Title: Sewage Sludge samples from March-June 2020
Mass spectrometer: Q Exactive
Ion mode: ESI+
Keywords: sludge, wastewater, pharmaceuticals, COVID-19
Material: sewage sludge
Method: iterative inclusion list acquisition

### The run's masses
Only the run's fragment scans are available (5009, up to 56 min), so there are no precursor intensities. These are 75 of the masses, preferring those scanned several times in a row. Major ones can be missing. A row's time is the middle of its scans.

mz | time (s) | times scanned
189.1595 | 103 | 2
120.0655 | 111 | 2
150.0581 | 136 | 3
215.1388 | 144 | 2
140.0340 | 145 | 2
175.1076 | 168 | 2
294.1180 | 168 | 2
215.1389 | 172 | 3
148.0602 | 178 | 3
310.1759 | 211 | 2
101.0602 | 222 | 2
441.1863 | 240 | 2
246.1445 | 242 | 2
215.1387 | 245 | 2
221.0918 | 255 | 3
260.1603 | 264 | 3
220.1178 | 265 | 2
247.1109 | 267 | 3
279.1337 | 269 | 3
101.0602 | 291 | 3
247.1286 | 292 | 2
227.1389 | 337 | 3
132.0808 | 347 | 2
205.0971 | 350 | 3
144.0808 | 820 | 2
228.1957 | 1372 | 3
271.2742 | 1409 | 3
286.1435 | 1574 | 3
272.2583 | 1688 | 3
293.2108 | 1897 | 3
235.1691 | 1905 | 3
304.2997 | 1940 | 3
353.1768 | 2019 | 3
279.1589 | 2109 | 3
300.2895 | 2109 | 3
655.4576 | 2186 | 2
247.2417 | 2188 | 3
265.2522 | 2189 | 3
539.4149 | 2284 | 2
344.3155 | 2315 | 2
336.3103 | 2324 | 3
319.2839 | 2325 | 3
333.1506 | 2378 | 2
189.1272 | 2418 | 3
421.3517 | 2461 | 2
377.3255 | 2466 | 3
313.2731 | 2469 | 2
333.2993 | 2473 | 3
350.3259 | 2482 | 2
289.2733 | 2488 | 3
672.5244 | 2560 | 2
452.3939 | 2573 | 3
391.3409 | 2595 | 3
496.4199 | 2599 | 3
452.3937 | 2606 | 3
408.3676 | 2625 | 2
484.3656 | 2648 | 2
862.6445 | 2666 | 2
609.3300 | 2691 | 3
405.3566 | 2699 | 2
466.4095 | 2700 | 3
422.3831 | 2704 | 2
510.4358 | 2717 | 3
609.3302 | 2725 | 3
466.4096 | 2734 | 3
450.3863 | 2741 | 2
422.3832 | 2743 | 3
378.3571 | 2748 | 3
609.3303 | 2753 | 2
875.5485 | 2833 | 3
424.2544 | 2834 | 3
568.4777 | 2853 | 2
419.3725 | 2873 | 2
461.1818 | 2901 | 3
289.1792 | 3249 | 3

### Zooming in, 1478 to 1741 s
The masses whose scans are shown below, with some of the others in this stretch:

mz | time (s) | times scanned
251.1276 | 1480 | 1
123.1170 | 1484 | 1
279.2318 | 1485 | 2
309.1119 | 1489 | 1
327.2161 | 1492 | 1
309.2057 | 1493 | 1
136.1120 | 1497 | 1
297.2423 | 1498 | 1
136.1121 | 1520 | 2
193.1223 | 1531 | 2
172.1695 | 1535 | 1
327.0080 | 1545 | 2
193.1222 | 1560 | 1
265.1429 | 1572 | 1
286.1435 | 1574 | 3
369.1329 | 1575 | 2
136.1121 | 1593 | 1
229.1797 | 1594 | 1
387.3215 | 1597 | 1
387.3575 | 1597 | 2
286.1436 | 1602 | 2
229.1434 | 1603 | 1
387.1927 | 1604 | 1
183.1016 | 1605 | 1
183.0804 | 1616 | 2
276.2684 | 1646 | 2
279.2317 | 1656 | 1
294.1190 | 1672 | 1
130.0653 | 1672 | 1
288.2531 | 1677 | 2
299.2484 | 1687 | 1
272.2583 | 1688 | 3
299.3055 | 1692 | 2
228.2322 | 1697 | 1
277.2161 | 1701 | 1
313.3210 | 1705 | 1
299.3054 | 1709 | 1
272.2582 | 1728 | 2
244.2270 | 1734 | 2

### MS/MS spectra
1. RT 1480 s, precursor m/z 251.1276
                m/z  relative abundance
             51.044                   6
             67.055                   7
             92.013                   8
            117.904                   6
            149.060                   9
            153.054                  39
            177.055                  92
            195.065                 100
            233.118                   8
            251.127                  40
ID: C14H19O4+; most likely C14H18O4 as [M+H]+. No structure assigned.
Peaks:
- m/z 67.055 C5H7+
- m/z 149.060 C9H9O2+
- m/z 177.055 C10H9O3+
- m/z 195.065 C10H11O4+
- m/z 233.118 C14H17O3+
- m/z 251.127 C14H19O4+ precursor

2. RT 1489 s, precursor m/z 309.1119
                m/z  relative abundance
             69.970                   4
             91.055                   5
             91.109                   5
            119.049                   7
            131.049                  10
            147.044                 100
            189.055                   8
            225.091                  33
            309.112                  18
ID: C19H16O4, seen as [M+H]+. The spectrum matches Bisdemethoxycurcumin, O=C(C=Cc1ccc(O)cc1)CC(=O)C=Cc1ccc(O)cc1 (MSI level 2). The spectrum does not separate it from 5-hydroxy-1,7-bis(4-hydroxyphenyl)hepta-1,4,6-trien-3-one (O=C(C=Cc1ccc(O)cc1)C=C(O)C=Cc1ccc(O)cc1).
Peaks:
- m/z 91.055 C7H7+
- m/z 119.049 C8H7O+
- m/z 131.049 C9H7O+
- m/z 147.044 C9H7O2+
- m/z 189.055 C11H9O3+
- m/z 225.091 C15H13O2+
- m/z 309.112 C19H17O4+ precursor

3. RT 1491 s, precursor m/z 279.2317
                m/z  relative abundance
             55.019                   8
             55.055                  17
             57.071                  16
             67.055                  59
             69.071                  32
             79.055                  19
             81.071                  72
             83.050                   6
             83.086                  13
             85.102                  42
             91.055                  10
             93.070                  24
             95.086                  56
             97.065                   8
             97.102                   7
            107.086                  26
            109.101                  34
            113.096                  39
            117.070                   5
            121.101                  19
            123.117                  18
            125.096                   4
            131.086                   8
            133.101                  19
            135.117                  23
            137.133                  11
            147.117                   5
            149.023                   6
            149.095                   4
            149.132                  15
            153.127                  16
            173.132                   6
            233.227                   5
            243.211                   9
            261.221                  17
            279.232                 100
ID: Composition C18H31O2+; not identified further.
Peaks:
- m/z 55.019 C3H3O+
- m/z 55.055 C4H7+
- m/z 57.071 C4H9+
- m/z 67.055 C5H7+
- m/z 69.071 C5H9+
- m/z 79.055 C6H7+
- m/z 81.071 C6H9+
- m/z 83.050 C5H7O+
- m/z 83.086 C6H11+
- m/z 85.102 C6H13+
- m/z 91.055 C7H7+
- m/z 93.070 C7H9+
- m/z 95.086 C7H11+
- m/z 97.065 C6H9O+
- m/z 97.102 C7H13+
- m/z 107.086 C8H11+
- m/z 109.101 C8H13+
- m/z 113.096 C7H13O+
- m/z 117.070 C9H9+
- m/z 121.101 C9H13+
- m/z 123.117 C9H15+
- m/z 125.096 C8H13O+
- m/z 131.086 C10H11+
- m/z 133.101 C10H13+
- m/z 135.117 C10H15+
- m/z 137.133 C10H17+
- m/z 147.117 C11H15+
- m/z 149.132 C11H17+
- m/z 153.127 C10H17O+
- m/z 233.227 C17H29+
- m/z 243.211 C18H27+
- m/z 279.232 C18H31O2+ precursor

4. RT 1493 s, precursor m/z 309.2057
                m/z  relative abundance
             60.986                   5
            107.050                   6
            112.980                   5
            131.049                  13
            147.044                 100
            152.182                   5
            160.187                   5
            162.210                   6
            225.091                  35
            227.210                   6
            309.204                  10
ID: Composition C18H29O4+; not identified further. Another ion of the same compound would help confirm this.
Peaks:
- m/z 107.050 C7H7O+
- m/z 131.049 C9H7O+
- m/z 147.044 C9H7O2+
- m/z 309.204 C18H29O4+ precursor

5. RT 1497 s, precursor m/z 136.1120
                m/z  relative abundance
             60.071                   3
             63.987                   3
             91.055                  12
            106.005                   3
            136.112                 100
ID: Composition C9H14N+; not identified further.
Peaks:
- m/z 91.055 C7H7+
- m/z 136.112 C9H14N+ precursor

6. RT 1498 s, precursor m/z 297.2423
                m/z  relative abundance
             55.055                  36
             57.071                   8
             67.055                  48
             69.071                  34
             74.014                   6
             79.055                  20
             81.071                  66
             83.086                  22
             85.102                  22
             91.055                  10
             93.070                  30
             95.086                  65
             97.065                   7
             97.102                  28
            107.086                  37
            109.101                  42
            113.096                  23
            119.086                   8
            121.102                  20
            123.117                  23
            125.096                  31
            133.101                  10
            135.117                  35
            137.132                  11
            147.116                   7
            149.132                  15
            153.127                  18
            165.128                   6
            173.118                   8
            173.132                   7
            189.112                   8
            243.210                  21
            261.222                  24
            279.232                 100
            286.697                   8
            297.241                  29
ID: Composition C18H33O3+; not identified further.
Peaks:
- m/z 55.055 C4H7+
- m/z 57.071 C4H9+
- m/z 67.055 C5H7+
- m/z 69.071 C5H9+
- m/z 79.055 C6H7+
- m/z 81.071 C6H9+
- m/z 83.086 C6H11+
- m/z 85.102 C6H13+
- m/z 91.055 C7H7+
- m/z 93.070 C7H9+
- m/z 95.086 C7H11+
- m/z 97.065 C6H9O+
- m/z 97.102 C7H13+
- m/z 107.086 C8H11+
- m/z 109.101 C8H13+
- m/z 113.096 C7H13O+
- m/z 119.086 C9H11+
- m/z 121.102 C9H13+
- m/z 123.117 C9H15+
- m/z 125.096 C8H13O+
- m/z 133.101 C10H13+
- m/z 135.117 C10H15+
- m/z 137.132 C10H17+
- m/z 147.116 C11H15+
- m/z 149.132 C11H17+
- m/z 153.127 C10H17O+
- m/z 165.128 C11H17O+
- m/z 173.118 C9H17O3+
- m/z 261.222 C18H29O+
- m/z 279.232 C18H31O2+
- m/z 297.241 C18H33O3+ precursor

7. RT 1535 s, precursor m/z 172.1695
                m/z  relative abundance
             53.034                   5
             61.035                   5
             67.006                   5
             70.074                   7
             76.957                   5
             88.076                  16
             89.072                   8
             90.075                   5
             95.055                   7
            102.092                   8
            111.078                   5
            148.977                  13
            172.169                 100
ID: C10H22NO+; most likely C10H21NO as [M+H]+. No structure assigned.

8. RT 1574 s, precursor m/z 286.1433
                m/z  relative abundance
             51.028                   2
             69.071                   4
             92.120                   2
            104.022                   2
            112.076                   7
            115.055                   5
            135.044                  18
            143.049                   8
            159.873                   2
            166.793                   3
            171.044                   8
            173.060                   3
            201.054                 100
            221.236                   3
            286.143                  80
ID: [M+H]+, C17H19NO3, O=C(C=CC=Cc1ccc2c(c1)OCO2)N1CCCCC1, Piperine [level 2].
Peaks:
- m/z 69.071 C5H9+
- m/z 112.076 C6H10NO+ from *C(=O)N1CCCCC1
- m/z 115.055 C9H7+
- m/z 135.044 C8H7O2+
- m/z 143.049 C10H7O+
- m/z 171.044 C11H7O2+
- m/z 173.060 C11H9O2+ from *C=CC=Cc1ccc2c(c1)OCO2
- m/z 201.054 C12H9O3+ from *C(=O)C=CC=Cc1ccc2c(c1)OCO2
- m/z 286.143 C17H20NO3+ precursor

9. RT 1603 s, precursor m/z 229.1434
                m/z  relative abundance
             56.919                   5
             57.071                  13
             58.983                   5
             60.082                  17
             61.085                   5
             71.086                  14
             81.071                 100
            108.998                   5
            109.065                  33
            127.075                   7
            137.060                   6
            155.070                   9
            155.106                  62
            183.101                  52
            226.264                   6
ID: Tentative composition C12H21O4+. This spectrum alone may not be enough to confirm it.
Candidates for C12H20O4 [M+H]+, with the chance of each:
- diethyl cyclohexane-1,4-dicarboxylate, CCOC(=O)C1CCC(C(=O)OCC)CC1, p=5%
- Diethyl hexahydrophthalate, CCOC(=O)C1CCCCC1C(=O)OCC, p=5%
- diethyl cyclohexane-1,3-dicarboxylate, CCOC(=O)C1CCCC(C(=O)OCC)C1, p=4%
- none of these, p=86%
Peaks:
- m/z 57.071 C4H9+
- m/z 71.086 C5H11+
- m/z 81.071 C6H9+
- m/z 109.065 C7H9O+
- m/z 127.075 C7H11O2+
- m/z 155.070 C8H11O3+
- m/z 155.106 C9H15O2+

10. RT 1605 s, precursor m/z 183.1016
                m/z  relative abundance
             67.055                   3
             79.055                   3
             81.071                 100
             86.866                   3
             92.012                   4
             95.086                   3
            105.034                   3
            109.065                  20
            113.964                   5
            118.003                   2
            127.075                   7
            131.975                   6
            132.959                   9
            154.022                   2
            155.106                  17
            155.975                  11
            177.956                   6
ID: Composition C10H15O3+; not identified further.
Peaks:
- m/z 81.071 C6H9+
- m/z 109.065 C7H9O+
- m/z 127.075 C7H11O2+
- m/z 155.106 C9H15O2+

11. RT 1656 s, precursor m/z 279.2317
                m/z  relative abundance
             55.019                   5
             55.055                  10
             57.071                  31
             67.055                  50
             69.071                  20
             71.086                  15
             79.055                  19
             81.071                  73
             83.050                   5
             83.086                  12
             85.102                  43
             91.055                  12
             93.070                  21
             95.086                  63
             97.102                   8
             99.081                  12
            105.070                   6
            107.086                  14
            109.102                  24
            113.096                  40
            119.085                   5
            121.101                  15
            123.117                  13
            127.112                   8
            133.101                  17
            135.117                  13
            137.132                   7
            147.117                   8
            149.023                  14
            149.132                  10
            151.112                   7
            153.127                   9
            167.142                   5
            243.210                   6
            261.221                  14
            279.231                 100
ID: Composition C18H31O2+; not identified further.
Peaks:
- m/z 55.019 C3H3O+
- m/z 55.055 C4H7+
- m/z 57.071 C4H9+
- m/z 67.055 C5H7+
- m/z 69.071 C5H9+
- m/z 71.086 C5H11+
- m/z 79.055 C6H7+
- m/z 81.071 C6H9+
- m/z 83.050 C5H7O+
- m/z 83.086 C6H11+
- m/z 85.102 C6H13+
- m/z 91.055 C7H7+
- m/z 93.070 C7H9+
- m/z 95.086 C7H11+
- m/z 97.102 C7H13+
- m/z 99.081 C6H11O+
- m/z 105.070 C8H9+
- m/z 107.086 C8H11+
- m/z 109.102 C8H13+
- m/z 113.096 C7H13O+
- m/z 119.085 C9H11+
- m/z 121.101 C9H13+
- m/z 123.117 C9H15+
- m/z 127.112 C8H15O+
- m/z 133.101 C10H13+
- m/z 135.117 C10H15+
- m/z 137.132 C10H17+
- m/z 147.117 C11H15+
- m/z 149.132 C11H17+
- m/z 151.112 C10H15O+
- m/z 153.127 C10H17O+
- m/z 261.221 C18H29O+
- m/z 279.231 C18H31O2+ precursor

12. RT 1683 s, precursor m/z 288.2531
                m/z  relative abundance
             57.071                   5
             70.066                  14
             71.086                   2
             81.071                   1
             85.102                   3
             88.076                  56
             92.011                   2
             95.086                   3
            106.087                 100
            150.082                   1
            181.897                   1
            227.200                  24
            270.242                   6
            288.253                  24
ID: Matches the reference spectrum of Lauryl diethanolamide. Formula C16H33NO3, ion [M+H]+, structure CCCCCCCCCCCC(=O)N(CCO)CCO. Chain isomers are possible.
Peaks:
- m/z 57.071 C4H9+
- m/z 70.066 C4H8N+
- m/z 71.086 C5H11+
- m/z 81.071 C6H9+
- m/z 85.102 C6H13+
- m/z 88.076 C4H10NO+
- m/z 95.086 C7H11+
- m/z 106.087 C4H12NO2+
- m/z 288.253 C16H34NO3+ precursor

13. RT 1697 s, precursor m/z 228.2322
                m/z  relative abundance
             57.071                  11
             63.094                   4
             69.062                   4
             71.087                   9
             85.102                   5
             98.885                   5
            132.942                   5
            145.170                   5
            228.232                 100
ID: Composition C14H30NO+; not identified further.
Peaks:
- m/z 57.071 C4H9+
- m/z 71.087 C5H11+
- m/z 85.102 C6H13+
- m/z 228.232 C14H30NO+ precursor

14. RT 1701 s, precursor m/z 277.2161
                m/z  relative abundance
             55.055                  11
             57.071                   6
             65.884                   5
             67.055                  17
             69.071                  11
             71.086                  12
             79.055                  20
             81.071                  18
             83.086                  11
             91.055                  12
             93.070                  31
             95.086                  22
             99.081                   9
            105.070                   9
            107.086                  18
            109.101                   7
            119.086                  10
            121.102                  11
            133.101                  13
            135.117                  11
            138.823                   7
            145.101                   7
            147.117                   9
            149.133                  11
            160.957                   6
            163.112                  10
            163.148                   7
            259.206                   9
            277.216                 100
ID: Composition C18H29O2+; not identified further.
Peaks:
- m/z 55.055 C4H7+
- m/z 57.071 C4H9+
- m/z 67.055 C5H7+
- m/z 69.071 C5H9+
- m/z 71.086 C5H11+
- m/z 79.055 C6H7+
- m/z 81.071 C6H9+
- m/z 83.086 C6H11+
- m/z 91.055 C7H7+
- m/z 93.070 C7H9+
- m/z 95.086 C7H11+
- m/z 99.081 C6H11O+
- m/z 105.070 C8H9+
- m/z 107.086 C8H11+
- m/z 109.101 C8H13+
- m/z 119.086 C9H11+
- m/z 121.102 C9H13+
- m/z 133.101 C10H13+
- m/z 135.117 C10H15+
- m/z 145.101 C11H13+
- m/z 147.117 C11H15+
- m/z 149.133 C11H17+
- m/z 163.112 C11H15O+
- m/z 163.148 C12H19+
- m/z 259.206 C18H27O+
- m/z 277.216 C18H29O2+ precursor

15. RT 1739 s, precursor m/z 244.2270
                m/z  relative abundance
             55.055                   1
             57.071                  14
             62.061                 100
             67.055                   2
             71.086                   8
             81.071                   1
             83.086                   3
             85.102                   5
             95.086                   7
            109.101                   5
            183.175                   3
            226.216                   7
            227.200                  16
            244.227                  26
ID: N-lauroylethanolamine, CCCCCCCCCCCC(=O)NCCO or a close isomer (C14H29NO2, [M+H]+).
Peaks:
- m/z 57.071 C4H9+
- m/z 62.061 C2H8NO+
- m/z 71.086 C5H11+
- m/z 85.102 C6H13+
- m/z 95.086 C7H11+
- m/z 109.101 C8H13+
- m/z 227.200 C14H27O2+
- m/z 244.227 C14H30NO2+ precursor

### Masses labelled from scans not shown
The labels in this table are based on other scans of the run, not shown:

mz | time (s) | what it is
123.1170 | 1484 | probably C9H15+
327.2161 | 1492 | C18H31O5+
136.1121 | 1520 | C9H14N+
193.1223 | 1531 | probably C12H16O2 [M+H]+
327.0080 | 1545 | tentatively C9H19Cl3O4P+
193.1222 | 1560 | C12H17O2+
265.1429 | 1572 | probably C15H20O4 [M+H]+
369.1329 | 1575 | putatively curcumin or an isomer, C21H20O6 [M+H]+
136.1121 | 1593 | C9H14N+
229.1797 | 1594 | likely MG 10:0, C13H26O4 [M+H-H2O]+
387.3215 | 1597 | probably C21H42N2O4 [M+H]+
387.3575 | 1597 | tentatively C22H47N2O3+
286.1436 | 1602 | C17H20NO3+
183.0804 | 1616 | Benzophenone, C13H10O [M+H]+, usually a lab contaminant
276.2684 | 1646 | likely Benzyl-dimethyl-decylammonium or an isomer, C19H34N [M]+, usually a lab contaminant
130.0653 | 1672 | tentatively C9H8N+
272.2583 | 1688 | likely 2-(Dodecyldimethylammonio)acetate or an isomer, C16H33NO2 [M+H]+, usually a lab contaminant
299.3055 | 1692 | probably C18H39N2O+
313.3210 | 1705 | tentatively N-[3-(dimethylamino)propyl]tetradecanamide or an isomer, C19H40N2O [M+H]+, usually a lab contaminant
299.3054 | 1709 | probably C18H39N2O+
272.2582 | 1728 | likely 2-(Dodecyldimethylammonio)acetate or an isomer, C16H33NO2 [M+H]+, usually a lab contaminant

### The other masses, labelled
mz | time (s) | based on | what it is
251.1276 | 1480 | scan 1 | probably C14H18O4 [M+H]+
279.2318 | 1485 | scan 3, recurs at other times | C18H31O2+ (perhaps background, or a peak's tail)
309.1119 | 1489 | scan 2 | putatively Bisdemethoxycurcumin or an isomer, C19H16O4 [M+H]+
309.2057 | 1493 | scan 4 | probably C18H29O4+
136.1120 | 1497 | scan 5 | C9H14N+
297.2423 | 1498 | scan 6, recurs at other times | C18H33O3+ (perhaps background, or a peak's tail)
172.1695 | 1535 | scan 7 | probably C10H21NO [M+H]+
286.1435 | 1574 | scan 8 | putatively Piperine, C17H19NO3 [M+H]+
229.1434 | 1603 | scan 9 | tentatively C12H21O4+
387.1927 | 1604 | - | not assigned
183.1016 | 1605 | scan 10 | C10H15O3+
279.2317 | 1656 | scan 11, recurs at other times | C18H31O2+ (perhaps background, or a peak's tail)
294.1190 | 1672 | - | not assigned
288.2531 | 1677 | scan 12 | putatively Lauryl diethanolamide or an isomer, C16H33NO3 [M+H]+, usually a lab contaminant
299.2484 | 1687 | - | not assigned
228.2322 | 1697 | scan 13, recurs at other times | C14H30NO+ (perhaps background, or a peak's tail)
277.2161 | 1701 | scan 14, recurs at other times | C18H29O2+ (perhaps background, or a peak's tail)
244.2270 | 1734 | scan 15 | N-lauroylethanolamine or an isomer, C14H29NO2 [M+H]+